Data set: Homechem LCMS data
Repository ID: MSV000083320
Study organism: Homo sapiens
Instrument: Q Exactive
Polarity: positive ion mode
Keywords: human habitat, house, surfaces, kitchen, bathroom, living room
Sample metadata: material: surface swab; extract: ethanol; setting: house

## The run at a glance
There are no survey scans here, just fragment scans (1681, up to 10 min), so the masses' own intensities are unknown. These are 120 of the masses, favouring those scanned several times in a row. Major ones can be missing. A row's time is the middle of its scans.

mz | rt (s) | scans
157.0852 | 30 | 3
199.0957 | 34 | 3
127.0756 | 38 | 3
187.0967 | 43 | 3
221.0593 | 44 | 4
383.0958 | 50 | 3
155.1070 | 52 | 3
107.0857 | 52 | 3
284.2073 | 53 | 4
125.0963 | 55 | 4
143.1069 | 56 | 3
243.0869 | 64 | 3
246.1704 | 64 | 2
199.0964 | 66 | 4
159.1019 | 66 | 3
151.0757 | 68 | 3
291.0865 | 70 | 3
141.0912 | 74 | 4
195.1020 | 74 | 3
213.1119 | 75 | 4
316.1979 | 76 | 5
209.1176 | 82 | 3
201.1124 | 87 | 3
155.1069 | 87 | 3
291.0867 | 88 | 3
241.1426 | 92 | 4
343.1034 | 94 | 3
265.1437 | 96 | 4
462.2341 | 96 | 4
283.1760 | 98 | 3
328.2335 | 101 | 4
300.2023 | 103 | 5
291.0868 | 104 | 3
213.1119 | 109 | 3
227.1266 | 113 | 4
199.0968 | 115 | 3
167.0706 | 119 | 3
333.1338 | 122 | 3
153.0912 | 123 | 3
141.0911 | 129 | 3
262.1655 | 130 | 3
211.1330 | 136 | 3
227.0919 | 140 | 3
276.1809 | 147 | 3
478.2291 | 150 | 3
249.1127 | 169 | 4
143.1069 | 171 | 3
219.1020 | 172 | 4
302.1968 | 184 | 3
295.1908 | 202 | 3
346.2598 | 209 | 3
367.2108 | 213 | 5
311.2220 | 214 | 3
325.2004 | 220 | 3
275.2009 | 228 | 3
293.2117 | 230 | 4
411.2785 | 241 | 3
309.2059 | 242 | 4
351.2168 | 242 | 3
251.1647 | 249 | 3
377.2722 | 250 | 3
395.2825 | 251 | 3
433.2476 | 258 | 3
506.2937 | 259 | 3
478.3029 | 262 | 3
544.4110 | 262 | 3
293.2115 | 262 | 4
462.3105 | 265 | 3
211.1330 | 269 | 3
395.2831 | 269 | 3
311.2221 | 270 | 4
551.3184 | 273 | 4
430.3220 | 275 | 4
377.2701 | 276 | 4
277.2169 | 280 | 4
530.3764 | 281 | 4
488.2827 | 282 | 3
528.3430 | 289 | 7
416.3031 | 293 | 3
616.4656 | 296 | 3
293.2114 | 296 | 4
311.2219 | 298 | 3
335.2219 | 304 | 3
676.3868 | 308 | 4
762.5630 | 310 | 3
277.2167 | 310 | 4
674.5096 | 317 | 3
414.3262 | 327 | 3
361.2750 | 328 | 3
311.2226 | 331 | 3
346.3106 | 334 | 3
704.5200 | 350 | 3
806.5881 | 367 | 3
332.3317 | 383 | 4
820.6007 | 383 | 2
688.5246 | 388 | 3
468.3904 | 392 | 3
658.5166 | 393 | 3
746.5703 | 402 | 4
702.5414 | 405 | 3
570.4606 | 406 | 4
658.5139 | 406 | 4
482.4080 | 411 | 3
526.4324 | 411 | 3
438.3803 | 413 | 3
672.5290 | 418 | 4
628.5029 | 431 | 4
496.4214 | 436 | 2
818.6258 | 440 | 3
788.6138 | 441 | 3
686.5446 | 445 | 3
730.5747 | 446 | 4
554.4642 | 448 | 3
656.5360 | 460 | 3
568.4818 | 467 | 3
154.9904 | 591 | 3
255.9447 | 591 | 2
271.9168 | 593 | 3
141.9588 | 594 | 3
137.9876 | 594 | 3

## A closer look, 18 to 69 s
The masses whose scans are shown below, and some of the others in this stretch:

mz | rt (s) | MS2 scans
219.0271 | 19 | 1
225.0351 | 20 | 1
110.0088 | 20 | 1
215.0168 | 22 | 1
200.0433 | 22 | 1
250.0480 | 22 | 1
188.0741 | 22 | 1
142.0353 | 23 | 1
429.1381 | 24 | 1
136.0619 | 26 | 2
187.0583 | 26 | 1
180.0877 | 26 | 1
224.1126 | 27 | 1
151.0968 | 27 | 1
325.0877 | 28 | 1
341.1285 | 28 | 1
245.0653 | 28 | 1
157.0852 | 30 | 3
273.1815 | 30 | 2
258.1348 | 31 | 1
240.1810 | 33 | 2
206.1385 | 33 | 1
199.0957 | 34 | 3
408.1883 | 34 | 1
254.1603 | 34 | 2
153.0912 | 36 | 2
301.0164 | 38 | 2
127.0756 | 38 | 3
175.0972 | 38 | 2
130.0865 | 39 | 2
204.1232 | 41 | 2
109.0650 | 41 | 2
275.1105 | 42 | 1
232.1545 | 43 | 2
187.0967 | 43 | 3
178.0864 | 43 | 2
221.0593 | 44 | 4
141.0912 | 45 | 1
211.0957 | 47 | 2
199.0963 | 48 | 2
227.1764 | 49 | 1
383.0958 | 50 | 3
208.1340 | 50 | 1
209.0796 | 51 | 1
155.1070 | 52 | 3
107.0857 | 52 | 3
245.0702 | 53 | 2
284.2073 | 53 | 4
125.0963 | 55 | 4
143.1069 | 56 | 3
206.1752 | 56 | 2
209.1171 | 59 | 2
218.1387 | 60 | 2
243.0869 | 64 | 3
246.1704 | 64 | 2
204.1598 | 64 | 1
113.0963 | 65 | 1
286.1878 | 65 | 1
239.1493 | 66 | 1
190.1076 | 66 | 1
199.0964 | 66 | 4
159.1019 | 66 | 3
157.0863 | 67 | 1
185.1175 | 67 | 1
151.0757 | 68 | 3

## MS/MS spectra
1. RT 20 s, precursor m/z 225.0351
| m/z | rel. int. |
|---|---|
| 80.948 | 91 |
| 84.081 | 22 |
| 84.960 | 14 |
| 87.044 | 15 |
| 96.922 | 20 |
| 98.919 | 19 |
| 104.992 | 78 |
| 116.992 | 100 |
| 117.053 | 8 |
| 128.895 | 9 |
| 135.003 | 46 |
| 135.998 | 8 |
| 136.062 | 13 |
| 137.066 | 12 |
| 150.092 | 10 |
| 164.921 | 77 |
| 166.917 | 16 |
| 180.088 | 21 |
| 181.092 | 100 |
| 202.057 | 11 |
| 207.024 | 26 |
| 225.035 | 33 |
Neutral losses: H2O to 207.024. Formula: undetermined. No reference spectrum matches.

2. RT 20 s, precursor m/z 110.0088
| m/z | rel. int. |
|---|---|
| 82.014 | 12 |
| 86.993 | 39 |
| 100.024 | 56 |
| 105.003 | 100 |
Probably not a sample metabolite as such: magnesium adduct ion, MgC3H4NO2+. Confidence 0.96.

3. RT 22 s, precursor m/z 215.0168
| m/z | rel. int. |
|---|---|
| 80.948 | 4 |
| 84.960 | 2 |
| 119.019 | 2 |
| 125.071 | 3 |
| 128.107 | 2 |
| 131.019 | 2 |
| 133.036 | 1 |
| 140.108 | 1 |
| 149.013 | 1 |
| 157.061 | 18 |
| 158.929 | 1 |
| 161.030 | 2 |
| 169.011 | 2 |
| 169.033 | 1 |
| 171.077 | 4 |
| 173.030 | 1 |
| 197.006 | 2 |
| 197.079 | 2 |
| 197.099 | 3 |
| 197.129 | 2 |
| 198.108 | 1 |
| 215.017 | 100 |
Best ion formula, uncertain: C6H8NaO7+. This scan alone may not settle the call.

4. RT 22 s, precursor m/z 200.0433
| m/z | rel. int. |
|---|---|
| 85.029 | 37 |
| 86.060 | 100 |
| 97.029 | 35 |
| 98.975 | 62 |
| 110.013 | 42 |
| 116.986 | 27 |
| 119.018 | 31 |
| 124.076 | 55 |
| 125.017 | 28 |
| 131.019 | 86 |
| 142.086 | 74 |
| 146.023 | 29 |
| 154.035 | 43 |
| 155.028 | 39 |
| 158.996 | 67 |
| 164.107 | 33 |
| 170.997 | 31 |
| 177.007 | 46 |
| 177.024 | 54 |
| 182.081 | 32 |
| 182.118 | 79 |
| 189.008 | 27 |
Small ions: 97.029 C5H5O2+. Formula: undetermined. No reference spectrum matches.

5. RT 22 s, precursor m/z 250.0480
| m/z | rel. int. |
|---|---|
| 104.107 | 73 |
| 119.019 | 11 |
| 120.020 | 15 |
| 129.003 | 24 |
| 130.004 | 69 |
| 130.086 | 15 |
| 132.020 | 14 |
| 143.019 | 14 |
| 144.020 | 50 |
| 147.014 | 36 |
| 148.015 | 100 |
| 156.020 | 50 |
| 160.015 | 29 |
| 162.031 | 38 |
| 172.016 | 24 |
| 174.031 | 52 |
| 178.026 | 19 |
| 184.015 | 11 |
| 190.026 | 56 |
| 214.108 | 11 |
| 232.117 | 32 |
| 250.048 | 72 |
Neutral losses: C2H4O2 to 190.026. Small ions: 130.086 C6H12NO2+. Formula: undetermined. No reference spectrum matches.

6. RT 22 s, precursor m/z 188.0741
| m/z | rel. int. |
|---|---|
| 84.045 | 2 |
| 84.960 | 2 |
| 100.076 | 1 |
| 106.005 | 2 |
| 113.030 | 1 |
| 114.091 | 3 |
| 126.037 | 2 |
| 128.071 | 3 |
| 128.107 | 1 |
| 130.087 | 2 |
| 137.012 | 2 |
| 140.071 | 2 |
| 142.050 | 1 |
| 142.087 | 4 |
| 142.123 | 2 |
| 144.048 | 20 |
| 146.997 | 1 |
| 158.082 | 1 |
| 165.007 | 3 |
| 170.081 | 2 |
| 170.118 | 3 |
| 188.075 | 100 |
Likely formula C8H13NO2S ([M+H]+, ion C8H14NO2S+). Confidence 0.74.
Annotated peaks: 188.075 C8H14NO2S+ precursor; 144.048 C6H10NOS+; 142.087 C7H12NO2+; 140.071 C7H10NO2+; 130.087 C6H12NO2+; 128.107 C7H14NO+; 128.071 C6H10NO2+; 126.037 C6H8NS+; 114.091 C6H12NO+; 100.076 C5H10NO+; 84.045 C4H6NO+

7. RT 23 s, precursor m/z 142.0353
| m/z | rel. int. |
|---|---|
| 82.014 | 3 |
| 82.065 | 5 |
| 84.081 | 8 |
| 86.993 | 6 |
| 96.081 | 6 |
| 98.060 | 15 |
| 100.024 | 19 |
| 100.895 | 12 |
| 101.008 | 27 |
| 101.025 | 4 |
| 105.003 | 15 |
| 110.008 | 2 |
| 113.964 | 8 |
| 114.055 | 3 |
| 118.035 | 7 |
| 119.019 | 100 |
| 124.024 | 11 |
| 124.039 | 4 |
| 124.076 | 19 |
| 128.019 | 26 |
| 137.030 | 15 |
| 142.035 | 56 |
Probably not a sample metabolite as such: magnesium adduct ion, MgC4H8NO3+. Confidence 0.65.

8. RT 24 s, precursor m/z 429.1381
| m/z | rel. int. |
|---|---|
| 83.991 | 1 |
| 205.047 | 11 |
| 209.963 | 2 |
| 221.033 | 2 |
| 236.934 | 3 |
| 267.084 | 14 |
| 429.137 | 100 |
Likely formula C17H26O11 ([M+Na]+, ion C17H26NaO11+). Confidence 0.76.
Candidates for C17H26O11 [M+Na]+, with the chance of each: COc1cc(C(O)C(O)CO)cc(OC)c1OC1OC(CO)C(O)C(O)C1O (48%); none of these (52%)
Annotated peaks: 429.137 C17H26NaO11+ precursor; 267.084 C11H16NaO6+; 205.047 C9H10NaO4+

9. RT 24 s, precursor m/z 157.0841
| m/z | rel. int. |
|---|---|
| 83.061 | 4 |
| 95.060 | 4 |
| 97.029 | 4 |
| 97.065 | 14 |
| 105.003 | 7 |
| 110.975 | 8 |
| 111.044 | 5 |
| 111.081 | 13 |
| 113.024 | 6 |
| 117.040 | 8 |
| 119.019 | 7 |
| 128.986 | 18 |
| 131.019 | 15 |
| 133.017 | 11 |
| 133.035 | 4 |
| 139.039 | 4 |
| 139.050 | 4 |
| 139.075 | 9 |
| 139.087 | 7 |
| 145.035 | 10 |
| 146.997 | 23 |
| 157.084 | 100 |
Small ions: 111.044 C6H7O2+, 97.065 C6H9O+, 97.029 C5H5O2+, 95.060 C5H7N2+, 83.061 C4H7N2+. Formula: undetermined. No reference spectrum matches.

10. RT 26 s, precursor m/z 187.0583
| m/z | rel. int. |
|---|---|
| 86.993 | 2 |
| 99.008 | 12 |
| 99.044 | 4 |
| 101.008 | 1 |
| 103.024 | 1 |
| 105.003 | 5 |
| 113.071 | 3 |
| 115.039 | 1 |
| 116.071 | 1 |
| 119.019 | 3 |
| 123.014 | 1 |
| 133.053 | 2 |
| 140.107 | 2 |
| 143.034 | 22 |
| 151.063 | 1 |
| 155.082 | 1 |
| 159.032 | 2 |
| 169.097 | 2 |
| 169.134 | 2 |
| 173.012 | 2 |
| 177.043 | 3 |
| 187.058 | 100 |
Small ions: 115.039 C5H7O3+, 113.071 C5H9N2O+, 99.044 C5H7O2+, 99.008 C4H3O3+. Formula: undetermined. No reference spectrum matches.

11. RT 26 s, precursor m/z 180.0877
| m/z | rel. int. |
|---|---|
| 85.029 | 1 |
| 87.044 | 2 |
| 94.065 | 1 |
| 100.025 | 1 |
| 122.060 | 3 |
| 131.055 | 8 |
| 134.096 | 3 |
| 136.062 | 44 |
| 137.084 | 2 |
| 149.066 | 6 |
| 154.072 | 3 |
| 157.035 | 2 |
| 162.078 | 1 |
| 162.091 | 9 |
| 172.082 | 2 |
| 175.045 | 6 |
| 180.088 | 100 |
Best ion formula, uncertain: C6H14NO5+. This scan alone may not settle the call.

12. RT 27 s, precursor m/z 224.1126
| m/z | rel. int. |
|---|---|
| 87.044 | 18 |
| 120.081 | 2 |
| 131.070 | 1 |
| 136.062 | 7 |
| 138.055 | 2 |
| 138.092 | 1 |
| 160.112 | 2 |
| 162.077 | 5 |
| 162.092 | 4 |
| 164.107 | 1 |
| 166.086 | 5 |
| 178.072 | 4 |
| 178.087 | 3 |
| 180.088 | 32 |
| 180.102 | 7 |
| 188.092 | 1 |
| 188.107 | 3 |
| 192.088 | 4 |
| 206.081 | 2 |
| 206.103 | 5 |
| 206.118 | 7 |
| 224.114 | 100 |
Best ion formula, uncertain: C8H18NO6+. This scan alone may not settle the call.

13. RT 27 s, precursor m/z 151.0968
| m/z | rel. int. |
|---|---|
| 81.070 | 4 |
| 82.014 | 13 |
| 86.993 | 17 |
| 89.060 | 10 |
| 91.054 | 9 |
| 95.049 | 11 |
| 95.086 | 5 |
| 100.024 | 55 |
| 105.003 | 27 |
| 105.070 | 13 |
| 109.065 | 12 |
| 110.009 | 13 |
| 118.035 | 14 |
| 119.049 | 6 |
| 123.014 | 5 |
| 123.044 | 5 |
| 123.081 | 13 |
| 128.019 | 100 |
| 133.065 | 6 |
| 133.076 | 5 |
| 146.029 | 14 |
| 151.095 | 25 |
Composition C6H15O4+; not identified further. This scan alone may not settle the call. Some main peaks are unassigned, so the spectrum may be mixed.

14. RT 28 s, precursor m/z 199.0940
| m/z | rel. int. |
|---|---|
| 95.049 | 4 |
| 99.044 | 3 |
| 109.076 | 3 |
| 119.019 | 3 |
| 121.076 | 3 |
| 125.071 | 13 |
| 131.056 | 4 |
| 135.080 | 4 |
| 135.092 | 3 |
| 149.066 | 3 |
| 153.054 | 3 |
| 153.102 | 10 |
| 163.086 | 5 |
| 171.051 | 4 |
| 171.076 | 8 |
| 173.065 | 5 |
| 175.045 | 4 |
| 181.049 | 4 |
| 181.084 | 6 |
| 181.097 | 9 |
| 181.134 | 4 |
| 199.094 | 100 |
Best ion formula, uncertain: C6H11N6O2+. This scan alone may not settle the call.

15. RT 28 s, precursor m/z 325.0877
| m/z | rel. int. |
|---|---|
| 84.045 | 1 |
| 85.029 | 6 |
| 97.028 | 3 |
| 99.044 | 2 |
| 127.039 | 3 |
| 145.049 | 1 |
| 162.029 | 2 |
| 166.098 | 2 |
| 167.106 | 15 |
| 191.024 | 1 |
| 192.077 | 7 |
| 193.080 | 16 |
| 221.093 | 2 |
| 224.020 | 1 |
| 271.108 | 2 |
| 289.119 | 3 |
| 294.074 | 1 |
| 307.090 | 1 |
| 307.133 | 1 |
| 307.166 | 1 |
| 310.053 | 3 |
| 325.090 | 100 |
Best ion formula, uncertain: C13H18NaO8+.

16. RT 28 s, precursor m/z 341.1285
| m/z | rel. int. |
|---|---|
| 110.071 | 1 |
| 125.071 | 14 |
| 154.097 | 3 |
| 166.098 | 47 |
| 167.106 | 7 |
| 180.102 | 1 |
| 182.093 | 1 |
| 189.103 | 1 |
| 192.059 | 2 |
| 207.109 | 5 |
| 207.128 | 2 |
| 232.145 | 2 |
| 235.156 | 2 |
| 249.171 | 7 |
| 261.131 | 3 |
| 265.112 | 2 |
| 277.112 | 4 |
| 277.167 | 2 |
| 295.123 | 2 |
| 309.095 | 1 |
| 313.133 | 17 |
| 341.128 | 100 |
Neutral losses: CO to 313.133. Tentative formulas, best first: C14H21N4O4S+, score 0.54. Top candidate: [M+H]+ of C14H20N4O4S. If C14H21N4O4S+: fragment formulas: 313.133 C13H21N4O3S+, 295.123 C13H19N4O2S+, 277.167 C14H21N4O2+, 277.112 C13H17N4OS+, 265.112 C12H17N4OS+, 249.171 C13H21N4O+, 207.109 C6H15N4O4+, 166.098 C8H12N3O+, 154.097 C7H12N3O+, 125.071 C6H9N2O+. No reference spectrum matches.

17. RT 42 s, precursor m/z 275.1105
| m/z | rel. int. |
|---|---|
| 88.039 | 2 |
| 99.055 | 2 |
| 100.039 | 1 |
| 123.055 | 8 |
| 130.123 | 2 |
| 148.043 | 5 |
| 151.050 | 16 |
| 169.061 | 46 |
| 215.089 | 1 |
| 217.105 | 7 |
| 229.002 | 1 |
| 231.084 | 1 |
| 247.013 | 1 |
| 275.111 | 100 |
Composition C10H20NaO7+; not identified further. This ion alone may not settle the call.

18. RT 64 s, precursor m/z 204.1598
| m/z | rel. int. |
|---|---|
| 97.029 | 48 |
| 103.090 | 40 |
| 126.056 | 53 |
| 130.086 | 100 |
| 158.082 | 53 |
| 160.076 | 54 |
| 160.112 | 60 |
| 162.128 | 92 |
Best ion formula, uncertain: C10H22NO3+.

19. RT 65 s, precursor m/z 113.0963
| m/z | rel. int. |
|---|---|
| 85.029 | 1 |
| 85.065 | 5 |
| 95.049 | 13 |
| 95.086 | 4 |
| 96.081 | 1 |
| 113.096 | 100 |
Likely formula C7H12O ([M+H]+, ion C7H13O+).

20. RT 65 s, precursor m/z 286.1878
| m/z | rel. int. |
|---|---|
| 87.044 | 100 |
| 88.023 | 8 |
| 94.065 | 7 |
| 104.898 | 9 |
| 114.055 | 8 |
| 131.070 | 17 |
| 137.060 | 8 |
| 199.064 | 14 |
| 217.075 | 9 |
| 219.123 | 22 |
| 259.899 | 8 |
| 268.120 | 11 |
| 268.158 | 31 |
Best ion formula, uncertain: C11H28NO7+. This scan alone may not settle the call. Confidence 0.59.
Annotated peaks: 219.123 C10H19O5+; 137.060 C8H9O2+; 131.070 C6H11O3+; 87.044 C4H7O2+

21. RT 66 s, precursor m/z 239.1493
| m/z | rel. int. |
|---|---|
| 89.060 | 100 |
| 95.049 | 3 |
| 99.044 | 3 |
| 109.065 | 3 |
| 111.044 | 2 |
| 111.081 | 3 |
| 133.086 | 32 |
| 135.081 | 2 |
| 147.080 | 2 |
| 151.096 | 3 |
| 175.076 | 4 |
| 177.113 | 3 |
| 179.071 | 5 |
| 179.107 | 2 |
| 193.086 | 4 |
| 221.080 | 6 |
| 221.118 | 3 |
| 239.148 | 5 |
[M+H]+ of C10H22O6, probably pentaethylene glycol, OCCOCCOCCOCCOCCO. Confidence 0.86.
Candidates for C10H22O6 [M+H]+, with the chance of each: pentaethylene glycol, OCCOCCOCCOCCOCCO (86%); none of these (14%)
Annotated peaks: 239.148 C10H23O6+ precursor; 133.086 C6H13O3+ from *CCOCCOCCO; 89.060 C4H9O2+ from *CCOCCO

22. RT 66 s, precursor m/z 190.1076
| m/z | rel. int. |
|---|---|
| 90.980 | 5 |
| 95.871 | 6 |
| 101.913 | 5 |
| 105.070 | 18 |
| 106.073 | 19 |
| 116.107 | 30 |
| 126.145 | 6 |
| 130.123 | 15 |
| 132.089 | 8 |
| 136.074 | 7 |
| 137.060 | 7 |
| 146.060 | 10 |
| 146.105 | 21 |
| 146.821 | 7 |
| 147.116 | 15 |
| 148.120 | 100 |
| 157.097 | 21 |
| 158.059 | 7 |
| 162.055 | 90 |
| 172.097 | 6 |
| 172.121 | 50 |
Best ion formula, uncertain: C8H16NO4+. This scan alone may not settle the call.

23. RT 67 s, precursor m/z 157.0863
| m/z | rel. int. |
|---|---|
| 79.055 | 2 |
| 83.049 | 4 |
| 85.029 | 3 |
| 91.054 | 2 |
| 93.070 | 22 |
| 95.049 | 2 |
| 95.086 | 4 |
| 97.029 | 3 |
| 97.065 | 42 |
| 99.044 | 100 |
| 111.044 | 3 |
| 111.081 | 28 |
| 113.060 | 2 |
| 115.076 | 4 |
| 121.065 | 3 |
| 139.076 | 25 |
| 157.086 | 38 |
Composition C8H13O3+; not identified further. This scan alone may not settle the call. Confidence 0.98.
Annotated peaks: 157.086 C8H13O3+ precursor; 139.076 C8H11O2+; 115.076 C6H11O2+; 111.081 C7H11O+; 99.044 C5H7O2+; 97.065 C6H9O+; 93.070 C7H9+

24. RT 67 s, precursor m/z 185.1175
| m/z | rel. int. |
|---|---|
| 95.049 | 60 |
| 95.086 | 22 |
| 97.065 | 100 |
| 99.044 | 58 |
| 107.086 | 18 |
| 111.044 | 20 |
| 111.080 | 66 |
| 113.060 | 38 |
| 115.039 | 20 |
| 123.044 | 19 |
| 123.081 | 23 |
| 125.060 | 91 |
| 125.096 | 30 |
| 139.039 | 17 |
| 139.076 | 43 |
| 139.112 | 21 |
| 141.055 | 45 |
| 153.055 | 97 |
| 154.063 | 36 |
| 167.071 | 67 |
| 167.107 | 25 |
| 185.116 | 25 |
Likely formula C10H16O3 ([M+H]+, ion C10H17O3+). Confidence 0.86.
Annotated peaks: 185.116 C10H17O3+ precursor; 167.107 C10H15O2+; 141.055 C7H9O3+; 139.112 C9H15O+; 139.076 C8H11O2+; 125.096 C8H13O+; 125.060 C7H9O2+; 123.081 C8H11O+; 123.044 C7H7O2+; 115.039 C5H7O3+; 113.060 C6H9O2+; 111.080 C7H11O+; 111.044 C6H7O2+; 107.086 C8H11+; 99.044 C5H7O2+; 97.065 C6H9O+; 95.086 C7H11+; 95.049 C6H7O+

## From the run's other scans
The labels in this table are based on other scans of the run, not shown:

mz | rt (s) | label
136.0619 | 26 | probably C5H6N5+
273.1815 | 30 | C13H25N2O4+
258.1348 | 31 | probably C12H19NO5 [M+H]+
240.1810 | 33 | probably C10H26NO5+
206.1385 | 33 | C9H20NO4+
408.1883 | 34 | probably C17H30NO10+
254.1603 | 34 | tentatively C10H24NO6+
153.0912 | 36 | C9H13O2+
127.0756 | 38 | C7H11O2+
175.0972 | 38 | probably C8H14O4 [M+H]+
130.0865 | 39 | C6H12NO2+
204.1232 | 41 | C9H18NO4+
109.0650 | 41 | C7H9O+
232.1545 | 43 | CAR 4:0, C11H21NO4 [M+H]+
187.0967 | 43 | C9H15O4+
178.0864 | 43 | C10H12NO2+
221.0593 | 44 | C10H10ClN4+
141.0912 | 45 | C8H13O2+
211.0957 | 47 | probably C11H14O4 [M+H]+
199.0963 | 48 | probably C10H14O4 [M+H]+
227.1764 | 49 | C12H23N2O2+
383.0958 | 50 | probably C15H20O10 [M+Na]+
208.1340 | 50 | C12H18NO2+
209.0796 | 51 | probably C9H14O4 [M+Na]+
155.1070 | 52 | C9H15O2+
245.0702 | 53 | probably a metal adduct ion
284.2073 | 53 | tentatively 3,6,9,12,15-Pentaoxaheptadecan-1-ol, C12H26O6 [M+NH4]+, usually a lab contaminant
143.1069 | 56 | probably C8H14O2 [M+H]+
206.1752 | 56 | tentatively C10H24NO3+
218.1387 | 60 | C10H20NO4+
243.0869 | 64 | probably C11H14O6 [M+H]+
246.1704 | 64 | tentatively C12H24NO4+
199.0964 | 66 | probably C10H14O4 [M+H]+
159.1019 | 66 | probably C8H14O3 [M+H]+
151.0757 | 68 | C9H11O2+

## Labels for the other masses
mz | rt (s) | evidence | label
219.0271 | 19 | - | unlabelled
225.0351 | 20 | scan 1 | unlabelled
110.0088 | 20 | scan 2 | probably a magnesium adduct ion
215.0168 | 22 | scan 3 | tentatively C6H8NaO7+
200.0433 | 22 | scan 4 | unlabelled
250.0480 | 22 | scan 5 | unlabelled
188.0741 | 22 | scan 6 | probably C8H13NO2S [M+H]+
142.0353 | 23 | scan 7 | probably a magnesium adduct ion
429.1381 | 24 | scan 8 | probably C17H26O11 [M+Na]+
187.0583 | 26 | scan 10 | unlabelled
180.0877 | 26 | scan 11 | tentatively C6H14NO5+
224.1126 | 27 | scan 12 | tentatively C8H18NO6+
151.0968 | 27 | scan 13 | probably C6H15O4+ (the spectrum may be mixed)
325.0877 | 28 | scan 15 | tentatively C13H18NaO8+
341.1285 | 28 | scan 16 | unlabelled
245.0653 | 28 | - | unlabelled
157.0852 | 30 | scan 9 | unlabelled
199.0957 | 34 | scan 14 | tentatively C6H11N6O2+
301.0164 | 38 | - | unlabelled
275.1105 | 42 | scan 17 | probably C10H20NaO7+
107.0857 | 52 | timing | probably [M+H-2H2O]+ of the molecule that gives 143.1069 (C8H14O2)
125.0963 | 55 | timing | probably [M+H-H2O]+ of the molecule that gives 143.1069 (C8H14O2)
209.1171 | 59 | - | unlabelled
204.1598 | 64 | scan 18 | tentatively C10H22NO3+
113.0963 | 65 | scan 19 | probably C7H12O [M+H]+
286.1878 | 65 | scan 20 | tentatively C11H28NO7+
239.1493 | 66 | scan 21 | likely pentaethylene glycol, C10H22O6 [M+H]+, usually a lab contaminant
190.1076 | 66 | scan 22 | tentatively C8H16NO4+
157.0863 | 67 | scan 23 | probably C8H13O3+
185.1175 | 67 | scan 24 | probably C10H16O3 [M+H]+

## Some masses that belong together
- At 56 s, 3 masses probably come from one molecule, C8H14O2: 143.1069 [M+H]+, 125.0963 [M+H-H2O]+ and 107.0857 [M+H-2H2O]+.